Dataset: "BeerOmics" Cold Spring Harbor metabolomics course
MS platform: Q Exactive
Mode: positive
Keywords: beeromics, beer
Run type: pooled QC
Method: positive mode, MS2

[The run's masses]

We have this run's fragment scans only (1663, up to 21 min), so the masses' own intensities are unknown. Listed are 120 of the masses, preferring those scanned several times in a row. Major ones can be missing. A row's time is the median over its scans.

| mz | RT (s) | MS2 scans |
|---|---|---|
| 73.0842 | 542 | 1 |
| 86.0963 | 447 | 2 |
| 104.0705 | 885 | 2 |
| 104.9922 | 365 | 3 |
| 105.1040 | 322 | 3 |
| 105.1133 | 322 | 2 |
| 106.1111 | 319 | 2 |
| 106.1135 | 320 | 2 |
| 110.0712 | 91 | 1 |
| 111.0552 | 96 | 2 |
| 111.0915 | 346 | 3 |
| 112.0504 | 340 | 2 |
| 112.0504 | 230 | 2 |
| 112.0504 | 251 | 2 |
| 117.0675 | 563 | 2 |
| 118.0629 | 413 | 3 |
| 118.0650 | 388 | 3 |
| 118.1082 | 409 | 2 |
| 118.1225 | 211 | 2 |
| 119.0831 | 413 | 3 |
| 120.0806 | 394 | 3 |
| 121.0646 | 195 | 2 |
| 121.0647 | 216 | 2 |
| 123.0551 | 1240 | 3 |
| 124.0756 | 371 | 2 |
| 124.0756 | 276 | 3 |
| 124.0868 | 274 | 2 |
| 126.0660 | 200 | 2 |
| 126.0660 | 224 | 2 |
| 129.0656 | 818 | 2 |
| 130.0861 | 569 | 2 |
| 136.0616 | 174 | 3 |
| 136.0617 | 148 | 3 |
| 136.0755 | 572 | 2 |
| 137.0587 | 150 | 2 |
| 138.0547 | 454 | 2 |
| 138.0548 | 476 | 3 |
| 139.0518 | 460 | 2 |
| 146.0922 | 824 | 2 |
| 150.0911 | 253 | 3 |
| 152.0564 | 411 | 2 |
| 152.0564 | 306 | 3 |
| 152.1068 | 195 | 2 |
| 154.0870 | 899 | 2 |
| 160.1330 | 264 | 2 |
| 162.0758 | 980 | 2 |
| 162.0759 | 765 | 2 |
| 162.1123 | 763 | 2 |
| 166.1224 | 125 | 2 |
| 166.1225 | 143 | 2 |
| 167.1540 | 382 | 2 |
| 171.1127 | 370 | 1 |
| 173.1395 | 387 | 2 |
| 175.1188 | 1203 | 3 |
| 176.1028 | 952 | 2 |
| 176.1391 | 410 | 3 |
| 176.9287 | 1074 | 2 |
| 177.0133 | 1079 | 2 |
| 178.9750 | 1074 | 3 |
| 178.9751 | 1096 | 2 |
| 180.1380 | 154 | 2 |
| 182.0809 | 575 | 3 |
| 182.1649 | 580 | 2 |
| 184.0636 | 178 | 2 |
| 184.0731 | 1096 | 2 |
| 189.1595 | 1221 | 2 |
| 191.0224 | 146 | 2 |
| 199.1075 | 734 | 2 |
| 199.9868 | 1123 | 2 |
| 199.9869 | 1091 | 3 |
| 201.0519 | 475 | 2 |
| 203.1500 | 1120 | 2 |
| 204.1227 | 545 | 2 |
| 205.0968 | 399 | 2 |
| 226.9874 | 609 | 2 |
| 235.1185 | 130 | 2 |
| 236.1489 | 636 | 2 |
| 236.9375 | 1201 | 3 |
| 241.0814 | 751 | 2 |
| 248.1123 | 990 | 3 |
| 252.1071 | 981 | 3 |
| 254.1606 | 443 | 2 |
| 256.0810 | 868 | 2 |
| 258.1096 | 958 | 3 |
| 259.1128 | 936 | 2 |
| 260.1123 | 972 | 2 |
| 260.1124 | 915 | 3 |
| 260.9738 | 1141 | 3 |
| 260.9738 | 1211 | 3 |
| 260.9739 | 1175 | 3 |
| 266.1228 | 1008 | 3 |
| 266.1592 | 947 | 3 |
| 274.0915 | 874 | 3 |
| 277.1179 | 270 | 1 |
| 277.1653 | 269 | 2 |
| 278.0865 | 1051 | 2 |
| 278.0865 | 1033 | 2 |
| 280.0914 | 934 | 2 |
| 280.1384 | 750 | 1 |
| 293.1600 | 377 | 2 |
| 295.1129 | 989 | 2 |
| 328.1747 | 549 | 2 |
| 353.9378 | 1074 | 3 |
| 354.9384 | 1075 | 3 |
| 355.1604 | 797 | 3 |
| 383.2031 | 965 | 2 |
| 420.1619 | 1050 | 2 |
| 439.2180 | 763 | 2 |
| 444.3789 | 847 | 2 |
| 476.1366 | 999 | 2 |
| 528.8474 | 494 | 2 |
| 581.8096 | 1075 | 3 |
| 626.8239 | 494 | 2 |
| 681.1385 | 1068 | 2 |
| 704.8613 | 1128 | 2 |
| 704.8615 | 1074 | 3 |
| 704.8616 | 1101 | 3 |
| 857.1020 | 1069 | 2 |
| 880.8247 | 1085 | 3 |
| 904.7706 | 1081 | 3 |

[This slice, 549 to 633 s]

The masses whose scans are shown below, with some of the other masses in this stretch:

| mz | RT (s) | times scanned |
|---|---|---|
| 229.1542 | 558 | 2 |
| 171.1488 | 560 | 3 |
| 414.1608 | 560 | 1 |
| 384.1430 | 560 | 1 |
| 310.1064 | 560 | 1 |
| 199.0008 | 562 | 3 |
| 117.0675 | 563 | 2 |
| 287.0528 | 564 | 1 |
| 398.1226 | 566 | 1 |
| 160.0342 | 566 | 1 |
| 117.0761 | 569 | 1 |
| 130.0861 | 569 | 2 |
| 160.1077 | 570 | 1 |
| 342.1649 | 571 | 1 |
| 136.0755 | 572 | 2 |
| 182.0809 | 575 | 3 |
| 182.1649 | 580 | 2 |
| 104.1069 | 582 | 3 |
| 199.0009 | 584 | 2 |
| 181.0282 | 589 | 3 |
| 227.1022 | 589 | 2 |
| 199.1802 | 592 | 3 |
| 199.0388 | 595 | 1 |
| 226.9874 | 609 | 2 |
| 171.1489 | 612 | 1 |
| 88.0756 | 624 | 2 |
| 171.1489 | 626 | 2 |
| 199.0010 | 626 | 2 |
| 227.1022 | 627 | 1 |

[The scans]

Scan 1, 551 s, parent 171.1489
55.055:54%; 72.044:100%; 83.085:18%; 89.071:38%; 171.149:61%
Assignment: Likely 3-Cyclohexyl-1,1-dimethylurea, CN(C)C(=O)NC1CCCCC1 (C9H18N2O, [M+H]+).
Peak assignments:
55.055 C4H7+ (C5H12N2O lost)
72.044 C3H6NO+ (C6H13N lost)
83.085 C6H11+ (*C1CCCCC1)
89.071 C3H9N2O+ (C6H10 lost)
171.149 C9H19N2O+ precursor
Chance of each structure for C9H18N2O [M+H]+:
3-Cyclohexyl-1,1-dimethylurea, CN(C)C(=O)NC1CCCCC1 71%
not listed 29%

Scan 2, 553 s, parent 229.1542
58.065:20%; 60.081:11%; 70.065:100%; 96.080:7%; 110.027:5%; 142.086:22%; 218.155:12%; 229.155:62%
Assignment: Ion formula C11H21N2O3+; adduct and structure open. Class: Carboxylic acids and derivatives.
Peak assignments:
58.065 C3H8N+ (C8H13NO3 lost)
60.081 C3H10N+ (C8H11NO3 lost)
70.065 C4H8N+ (C7H13NO3 lost)
96.080 C6H10N+ (C5H11NO3 lost)
142.086 C7H12NO2+ (C4H9NO lost)
229.155 C11H21N2O3+ precursor

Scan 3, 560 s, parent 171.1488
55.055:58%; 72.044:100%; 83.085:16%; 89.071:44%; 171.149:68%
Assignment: Likely formula C9H18N2O ([M+H]+, ion C9H19N2O+).
Peak assignments:
55.055 C4H7+ (C5H12N2O lost)
72.044 C3H6NO+ (C6H13N lost)
83.085 C6H11+ (C3H8N2O lost)
89.071 C3H9N2O+ (C6H10 lost)
171.149 C9H19N2O+ precursor
Chance of each structure for C9H18N2O [M+H]+:
3-Cyclohexyl-1,1-dimethylurea, CN(C)C(=O)NC1CCCCC1 26%
not listed 74%

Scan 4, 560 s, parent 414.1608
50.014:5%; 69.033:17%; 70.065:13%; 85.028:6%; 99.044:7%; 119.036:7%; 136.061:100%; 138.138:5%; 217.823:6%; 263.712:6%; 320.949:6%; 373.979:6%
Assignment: Likely formula C16H23N5O8 ([M+H]+, ion C16H24N5O8+).
Peak assignments:
69.033 C4H5O+
70.065 C4H8N+
85.028 C4H5O2+
99.044 C5H7O2+
119.036 C5H3N4+
136.061 C5H6N5+

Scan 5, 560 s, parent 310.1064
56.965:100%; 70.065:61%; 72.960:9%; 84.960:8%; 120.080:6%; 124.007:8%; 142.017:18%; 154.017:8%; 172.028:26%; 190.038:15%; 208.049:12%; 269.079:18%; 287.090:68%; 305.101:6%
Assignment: Fragments with one fitting formula: 120.080 C8H10N+, 70.065 C4H8N+. Commonly read as 70.065 (proline immonium), though other structures fit.

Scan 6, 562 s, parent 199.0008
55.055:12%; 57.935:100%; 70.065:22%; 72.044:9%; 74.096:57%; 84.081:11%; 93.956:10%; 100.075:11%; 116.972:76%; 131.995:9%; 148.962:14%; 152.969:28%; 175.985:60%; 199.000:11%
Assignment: Likely inorganic or metal-containing ion.

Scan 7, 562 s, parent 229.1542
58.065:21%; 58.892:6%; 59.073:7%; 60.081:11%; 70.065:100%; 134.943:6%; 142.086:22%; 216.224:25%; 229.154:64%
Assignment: Ion formula C11H21N2O3+; adduct and structure open. Class: Carboxylic acids and derivatives.
Peak assignments:
58.065 C3H8N+ (C8H13NO3 lost)
60.081 C3H10N+ (C8H11NO3 lost)
70.065 C4H8N+ (C7H13NO3 lost)
142.086 C7H12NO2+ (C4H9NO lost)
229.154 C11H21N2O3+ precursor

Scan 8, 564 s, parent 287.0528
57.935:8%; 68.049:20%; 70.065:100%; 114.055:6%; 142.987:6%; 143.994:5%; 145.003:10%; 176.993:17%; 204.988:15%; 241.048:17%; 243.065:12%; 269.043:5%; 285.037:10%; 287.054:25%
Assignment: Mass differences fit CH2O2 to 241.048. Fragments with one fitting formula: 114.055 C5H8NO2+, 70.065 C4H8N+, 68.049 C4H6N+. Commonly read as 70.065 (proline immonium), though other structures fit.

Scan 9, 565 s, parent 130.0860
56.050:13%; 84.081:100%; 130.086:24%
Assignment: Likely formula C6H11NO2 ([M+H]+, ion C6H12NO2+).
Peak assignments:
56.050 C3H6N+ (C3H6O2 lost)
84.081 C5H10N+ (CH2O2 lost)
130.086 C6H12NO2+ precursor
Chance of each structure for C6H11NO2 [M+H]+:
Pipecolic acid, O=C(O)C1CCCCN1 27%
not listed 73%

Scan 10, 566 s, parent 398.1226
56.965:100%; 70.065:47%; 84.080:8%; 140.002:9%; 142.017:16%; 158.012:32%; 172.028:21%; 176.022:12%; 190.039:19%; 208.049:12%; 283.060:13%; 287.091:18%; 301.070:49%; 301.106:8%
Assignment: Fragments with one fitting formula: 84.080 C5H10N+, 70.065 C4H8N+. Commonly read as 70.065 (proline immonium), though other structures fit.

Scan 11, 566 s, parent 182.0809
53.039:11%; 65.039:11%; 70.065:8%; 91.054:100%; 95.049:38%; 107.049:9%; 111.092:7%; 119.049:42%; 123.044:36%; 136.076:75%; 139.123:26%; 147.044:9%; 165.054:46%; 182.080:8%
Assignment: Level 2: Tyrosine | C9H11NO3 | [M+H]+ | NC(Cc1ccc(O)cc1)C(=O)O.
Peak assignments:
65.039 C5H5+ (C4H7NO3 lost)
91.054 C7H7+ benzyl/tropylium
95.049 C6H7O+ (*c1ccc(O)cc1)
107.049 C7H7O+ hydroxybenzyl
119.049 C8H7O+ (CH5NO2 lost)
123.044 C7H7O2+ (C2H5NO lost)
136.076 C8H10NO+ tyrosine immonium
147.044 C9H7O2+ (H2O + NH3 lost)
165.054 C9H9O3+ (NH3 lost)
182.080 C9H12NO3+ precursor

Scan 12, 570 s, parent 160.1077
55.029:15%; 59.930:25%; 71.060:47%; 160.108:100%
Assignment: Likely formula C6H13N3O2 ([M+H]+, ion C6H14N3O2+).
Peak assignments:
55.029 C2H3N2+ (C4H11NO2 lost)
71.060 C3H7N2+ (C3H7NO2 lost)
160.108 C6H14N3O2+ precursor

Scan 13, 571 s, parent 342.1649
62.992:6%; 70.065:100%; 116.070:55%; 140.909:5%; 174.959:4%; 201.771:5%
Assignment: Best ion formula, uncertain: C15H24N3O6+.
Peak assignments:
70.065 C4H8N+
116.070 C5H10NO2+
Chance of each structure for C15H23N3O6 [M+H]+:
Pro-Glu-Pro, O=C(O)CCC(NC(=O)C1CCCN1)C(=O)N1CCCC1C(=O)O 42%
not listed 58%

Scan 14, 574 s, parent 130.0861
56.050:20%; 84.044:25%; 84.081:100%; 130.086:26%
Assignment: [M+H]+ of C6H11NO2; best candidate, uncertain: Pipecolic acid, O=C(O)C1CCCCN1. Class: Carboxylic acids and derivatives.
Peak assignments:
56.050 C3H6N+ (C3H6O2 lost)
84.044 C4H6NO+ (C2H6O lost)
84.081 C5H10N+ (CH2O2 lost)
130.086 C6H12NO2+ precursor
Chance of each structure for C6H11NO2 [M+H]+:
Pipecolic acid, O=C(O)C1CCCCN1 69%
not listed 31%

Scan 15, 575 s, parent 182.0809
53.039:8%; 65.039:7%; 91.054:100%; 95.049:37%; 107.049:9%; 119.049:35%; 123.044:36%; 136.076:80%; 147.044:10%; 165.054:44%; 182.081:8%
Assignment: Putatively Tyrosine (C9H11NO3, [M+H]+): NC(Cc1ccc(O)cc1)C(=O)O. Belongs to Carboxylic acids and derivatives.
Peak assignments:
65.039 C5H5+ (C4H7NO3 lost)
91.054 C7H7+ benzyl/tropylium
95.049 C6H7O+ (*c1ccc(O)cc1)
107.049 C7H7O+ hydroxybenzyl
119.049 C8H7O+ (CH5NO2 lost)
123.044 C7H7O2+ (C2H5NO lost)
136.076 C8H10NO+ tyrosine immonium
147.044 C9H7O2+ (H2O + NH3 lost)
165.054 C9H9O3+ (NH3 lost)
182.081 C9H12NO3+ precursor

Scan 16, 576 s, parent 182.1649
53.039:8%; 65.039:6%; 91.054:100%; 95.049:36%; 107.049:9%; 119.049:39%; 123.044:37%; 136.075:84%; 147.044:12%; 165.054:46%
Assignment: Fragments with one fitting formula: 65.039 C5H5+, 53.039 C4H5+.

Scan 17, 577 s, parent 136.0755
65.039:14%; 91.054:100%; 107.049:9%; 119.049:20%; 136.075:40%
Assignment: Ion formula C8H10NO+; adduct and structure open. Possibly formed in the source.
Peak assignments:
65.039 C5H5+ (C3H5NO lost)
91.054 C7H7+ (CH3NO lost)
107.049 C7H7O+ (CH3N lost)
119.049 C8H7O+ (NH3 lost)
136.075 C8H10NO+ precursor

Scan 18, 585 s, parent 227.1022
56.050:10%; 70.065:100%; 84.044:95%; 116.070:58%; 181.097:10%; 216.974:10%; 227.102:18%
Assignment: Putatively PyroGlu-Pro (C10H14N2O4, [M+H]+): O=C1CCC(C(=O)N2CCCC2C(=O)O)N1.
Peak assignments:
56.050 C3H6N+ (C7H9NO4 lost)
70.065 C4H8N+ pyrrolinium (proline/pyrrolidine immonium)
84.044 C4H6NO+ (*C1CCC(=O)N1)
116.070 C5H10NO2+ (C5H5NO2 lost)
181.097 C9H13N2O2+ (CH2O2 lost)
227.102 C10H15N2O4+ precursor

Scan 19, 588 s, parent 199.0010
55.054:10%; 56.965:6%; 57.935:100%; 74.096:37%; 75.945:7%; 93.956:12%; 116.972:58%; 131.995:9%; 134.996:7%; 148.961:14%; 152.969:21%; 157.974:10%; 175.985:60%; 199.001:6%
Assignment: Likely inorganic or metal-containing ion.

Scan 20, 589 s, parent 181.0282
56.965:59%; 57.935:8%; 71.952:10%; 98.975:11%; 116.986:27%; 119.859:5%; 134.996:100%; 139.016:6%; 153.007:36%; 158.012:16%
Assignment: Likely calcium adduct ion: CaC6H9N2O2+.

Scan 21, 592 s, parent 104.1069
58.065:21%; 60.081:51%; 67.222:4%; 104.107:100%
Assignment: [M]+ of C5H14NO; a weak lead is Choline, C[N+](C)(C)CCO or something close to it. Class: Organonitrogen compounds.
Peak assignments:
58.065 C3H8N+ (C2H6O lost)
60.081 C3H10N+ (C2H4O lost)
104.107 C5H14NO+ precursor
Chance of each structure for C5H14NO [M]+:
Choline, C[N+](C)(C)CCO 47%
not listed 53%

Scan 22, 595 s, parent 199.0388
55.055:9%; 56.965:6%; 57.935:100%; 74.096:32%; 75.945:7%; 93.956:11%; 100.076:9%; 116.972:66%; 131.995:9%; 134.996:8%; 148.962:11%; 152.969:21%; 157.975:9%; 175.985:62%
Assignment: Likely inorganic or metal-containing ion.

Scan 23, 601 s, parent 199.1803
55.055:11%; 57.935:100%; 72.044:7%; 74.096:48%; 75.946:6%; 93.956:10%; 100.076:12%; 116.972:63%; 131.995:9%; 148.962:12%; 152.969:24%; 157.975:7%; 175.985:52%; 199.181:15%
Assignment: Best ion formula, uncertain: C11H23N2O+. The call may need more than this one scan. Much of the strong signal is not assigned to this ion.

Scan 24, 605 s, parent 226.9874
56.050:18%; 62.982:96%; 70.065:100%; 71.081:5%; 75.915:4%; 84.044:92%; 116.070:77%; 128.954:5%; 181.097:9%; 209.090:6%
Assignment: No annotation.

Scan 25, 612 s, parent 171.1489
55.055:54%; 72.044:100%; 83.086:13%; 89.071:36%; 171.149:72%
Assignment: Likely 3-Cyclohexyl-1,1-dimethylurea, CN(C)C(=O)NC1CCCCC1 (C9H18N2O, [M+H]+).
Peak assignments:
55.055 C4H7+ (C5H12N2O lost)
72.044 C3H6NO+ (C6H13N lost)
83.086 C6H11+ (*C1CCCCC1)
89.071 C3H9N2O+ (C6H10 lost)
171.149 C9H19N2O+ precursor
Chance of each structure for C9H18N2O [M+H]+:
3-Cyclohexyl-1,1-dimethylurea, CN(C)C(=O)NC1CCCCC1 71%
not listed 29%

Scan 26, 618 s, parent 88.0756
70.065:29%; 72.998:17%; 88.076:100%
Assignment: Likely formula C4H9NO ([M+H]+, ion C4H10NO+). A better scan would help confirm this.
Peak assignments:
70.065 C4H8N+ (H2O lost)
88.076 C4H10NO+ precursor
Chance of each structure for C4H9NO [M+H]+:
2-(1-Aziridinyl)ethanol, OCCN1CC1 24%
1-aminocyclobutan-1-ol, NC1(O)CCC1 6%
1-(methylamino)prop-2-en-1-ol, C=CC(O)NC 4%
not listed 66%

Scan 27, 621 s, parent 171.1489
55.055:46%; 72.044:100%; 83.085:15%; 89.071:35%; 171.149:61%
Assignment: Likely formula C9H18N2O ([M+H]+, ion C9H19N2O+).
Peak assignments:
55.055 C4H7+ (C5H12N2O lost)
72.044 C3H6NO+ (C6H13N lost)
83.085 C6H11+ (C3H8N2O lost)
89.071 C3H9N2O+ (C6H10 lost)
171.149 C9H19N2O+ precursor
Chance of each structure for C9H18N2O [M+H]+:
3-Cyclohexyl-1,1-dimethylurea, CN(C)C(=O)NC1CCCCC1 26%
not listed 74%

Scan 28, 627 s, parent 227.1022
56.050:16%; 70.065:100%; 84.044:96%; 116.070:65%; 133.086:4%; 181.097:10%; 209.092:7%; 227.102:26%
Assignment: PyroGlu-Pro, C10H14N2O4, [M+H]+, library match (level 2). SMILES O=C1CCC(C(=O)N2CCCC2C(=O)O)N1. Class: Carboxylic acids and derivatives.
Peak assignments:
56.050 C3H6N+ (C7H9NO4 lost)
70.065 C4H8N+ pyrrolinium (proline/pyrrolidine immonium)
84.044 C4H6NO+ (*C1CCC(=O)N1)
116.070 C5H10NO2+ (C5H5NO2 lost)
181.097 C9H13N2O2+ (CH2O2 lost)
209.092 C10H13N2O3+ (H2O lost)
227.102 C10H15N2O4+ precursor

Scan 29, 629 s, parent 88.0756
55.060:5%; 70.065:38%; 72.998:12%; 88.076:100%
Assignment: Likely formula C4H9NO ([M+H]+, ion C4H10NO+).
Peak assignments:
70.065 C4H8N+ (H2O lost)
88.076 C4H10NO+ precursor
Chance of each structure for C4H9NO [M+H]+:
2-(1-Aziridinyl)ethanol, OCCN1CC1 26%
1-aminocyclobutan-1-ol, NC1(O)CCC1 6%
1-(methylamino)prop-2-en-1-ol, C=CC(O)NC 4%
not listed 64%

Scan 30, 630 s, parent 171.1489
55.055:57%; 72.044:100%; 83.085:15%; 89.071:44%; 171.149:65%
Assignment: Likely formula C9H18N2O ([M+H]+, ion C9H19N2O+).
Peak assignments:
55.055 C4H7+ (C5H12N2O lost)
72.044 C3H6NO+ (C6H13N lost)
83.085 C6H11+ (C3H8N2O lost)
89.071 C3H9N2O+ (C6H10 lost)
171.149 C9H19N2O+ precursor
Chance of each structure for C9H18N2O [M+H]+:
3-Cyclohexyl-1,1-dimethylurea, CN(C)C(=O)NC1CCCCC1 26%
not listed 74%

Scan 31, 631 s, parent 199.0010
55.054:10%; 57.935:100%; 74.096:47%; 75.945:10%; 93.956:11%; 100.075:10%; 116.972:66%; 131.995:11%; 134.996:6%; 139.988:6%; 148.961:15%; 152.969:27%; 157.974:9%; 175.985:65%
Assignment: Likely inorganic or metal-containing ion.

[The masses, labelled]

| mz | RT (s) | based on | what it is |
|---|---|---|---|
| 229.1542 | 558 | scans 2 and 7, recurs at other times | C11H21N2O3+ (perhaps background, or a peak's tail) |
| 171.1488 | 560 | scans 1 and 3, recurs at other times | likely 3-Cyclohexyl-1,1-dimethylurea, C9H18N2O [M+H]+ (perhaps background, or a peak's tail) |
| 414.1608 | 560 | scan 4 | probably C16H23N5O8 [M+H]+ |
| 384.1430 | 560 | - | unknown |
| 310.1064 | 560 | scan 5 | unknown |
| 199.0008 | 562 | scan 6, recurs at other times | probably an inorganic or metal-containing ion (perhaps background, or a peak's tail) |
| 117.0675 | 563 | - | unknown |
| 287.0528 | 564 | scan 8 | unknown |
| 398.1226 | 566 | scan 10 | unknown |
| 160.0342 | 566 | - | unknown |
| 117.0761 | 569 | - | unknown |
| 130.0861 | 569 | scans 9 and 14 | tentatively Pipecolic acid, C6H11NO2 [M+H]+ |
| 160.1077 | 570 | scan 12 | probably C6H13N3O2 [M+H]+ |
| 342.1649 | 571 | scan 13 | tentatively C15H24N3O6+ |
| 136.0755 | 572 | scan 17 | C8H10NO+ |
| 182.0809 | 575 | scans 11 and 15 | putatively Tyrosine, C9H11NO3 [M+H]+ |
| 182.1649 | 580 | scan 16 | unknown |
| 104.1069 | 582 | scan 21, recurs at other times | tentatively Choline or an isomer, C5H14NO [M]+ (perhaps background, or a peak's tail) |
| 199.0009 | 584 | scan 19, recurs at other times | probably an inorganic or metal-containing ion (perhaps background, or a peak's tail) |
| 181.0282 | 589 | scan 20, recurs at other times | probably a calcium adduct ion (perhaps background, or a peak's tail) |
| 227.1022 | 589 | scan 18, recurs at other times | putatively PyroGlu-Pro, C10H14N2O4 [M+H]+ (perhaps background, or a peak's tail) |
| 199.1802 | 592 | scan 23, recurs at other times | tentatively C11H23N2O+ (the spectrum may be mixed) (perhaps background, or a peak's tail) |
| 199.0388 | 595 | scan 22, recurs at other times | probably an inorganic or metal-containing ion (perhaps background, or a peak's tail) |
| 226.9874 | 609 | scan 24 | unknown |
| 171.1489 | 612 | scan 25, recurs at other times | likely 3-Cyclohexyl-1,1-dimethylurea, C9H18N2O [M+H]+ (perhaps background, or a peak's tail) |
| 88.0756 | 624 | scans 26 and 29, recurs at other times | probably C4H9NO [M+H]+ (perhaps background, or a peak's tail) |
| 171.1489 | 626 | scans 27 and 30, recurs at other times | probably C9H18N2O [M+H]+ (perhaps background, or a peak's tail) |
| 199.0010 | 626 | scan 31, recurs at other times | probably an inorganic or metal-containing ion (perhaps background, or a peak's tail) |
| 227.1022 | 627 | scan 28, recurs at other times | putatively PyroGlu-Pro, C10H14N2O4 [M+H]+ (perhaps background, or a peak's tail) |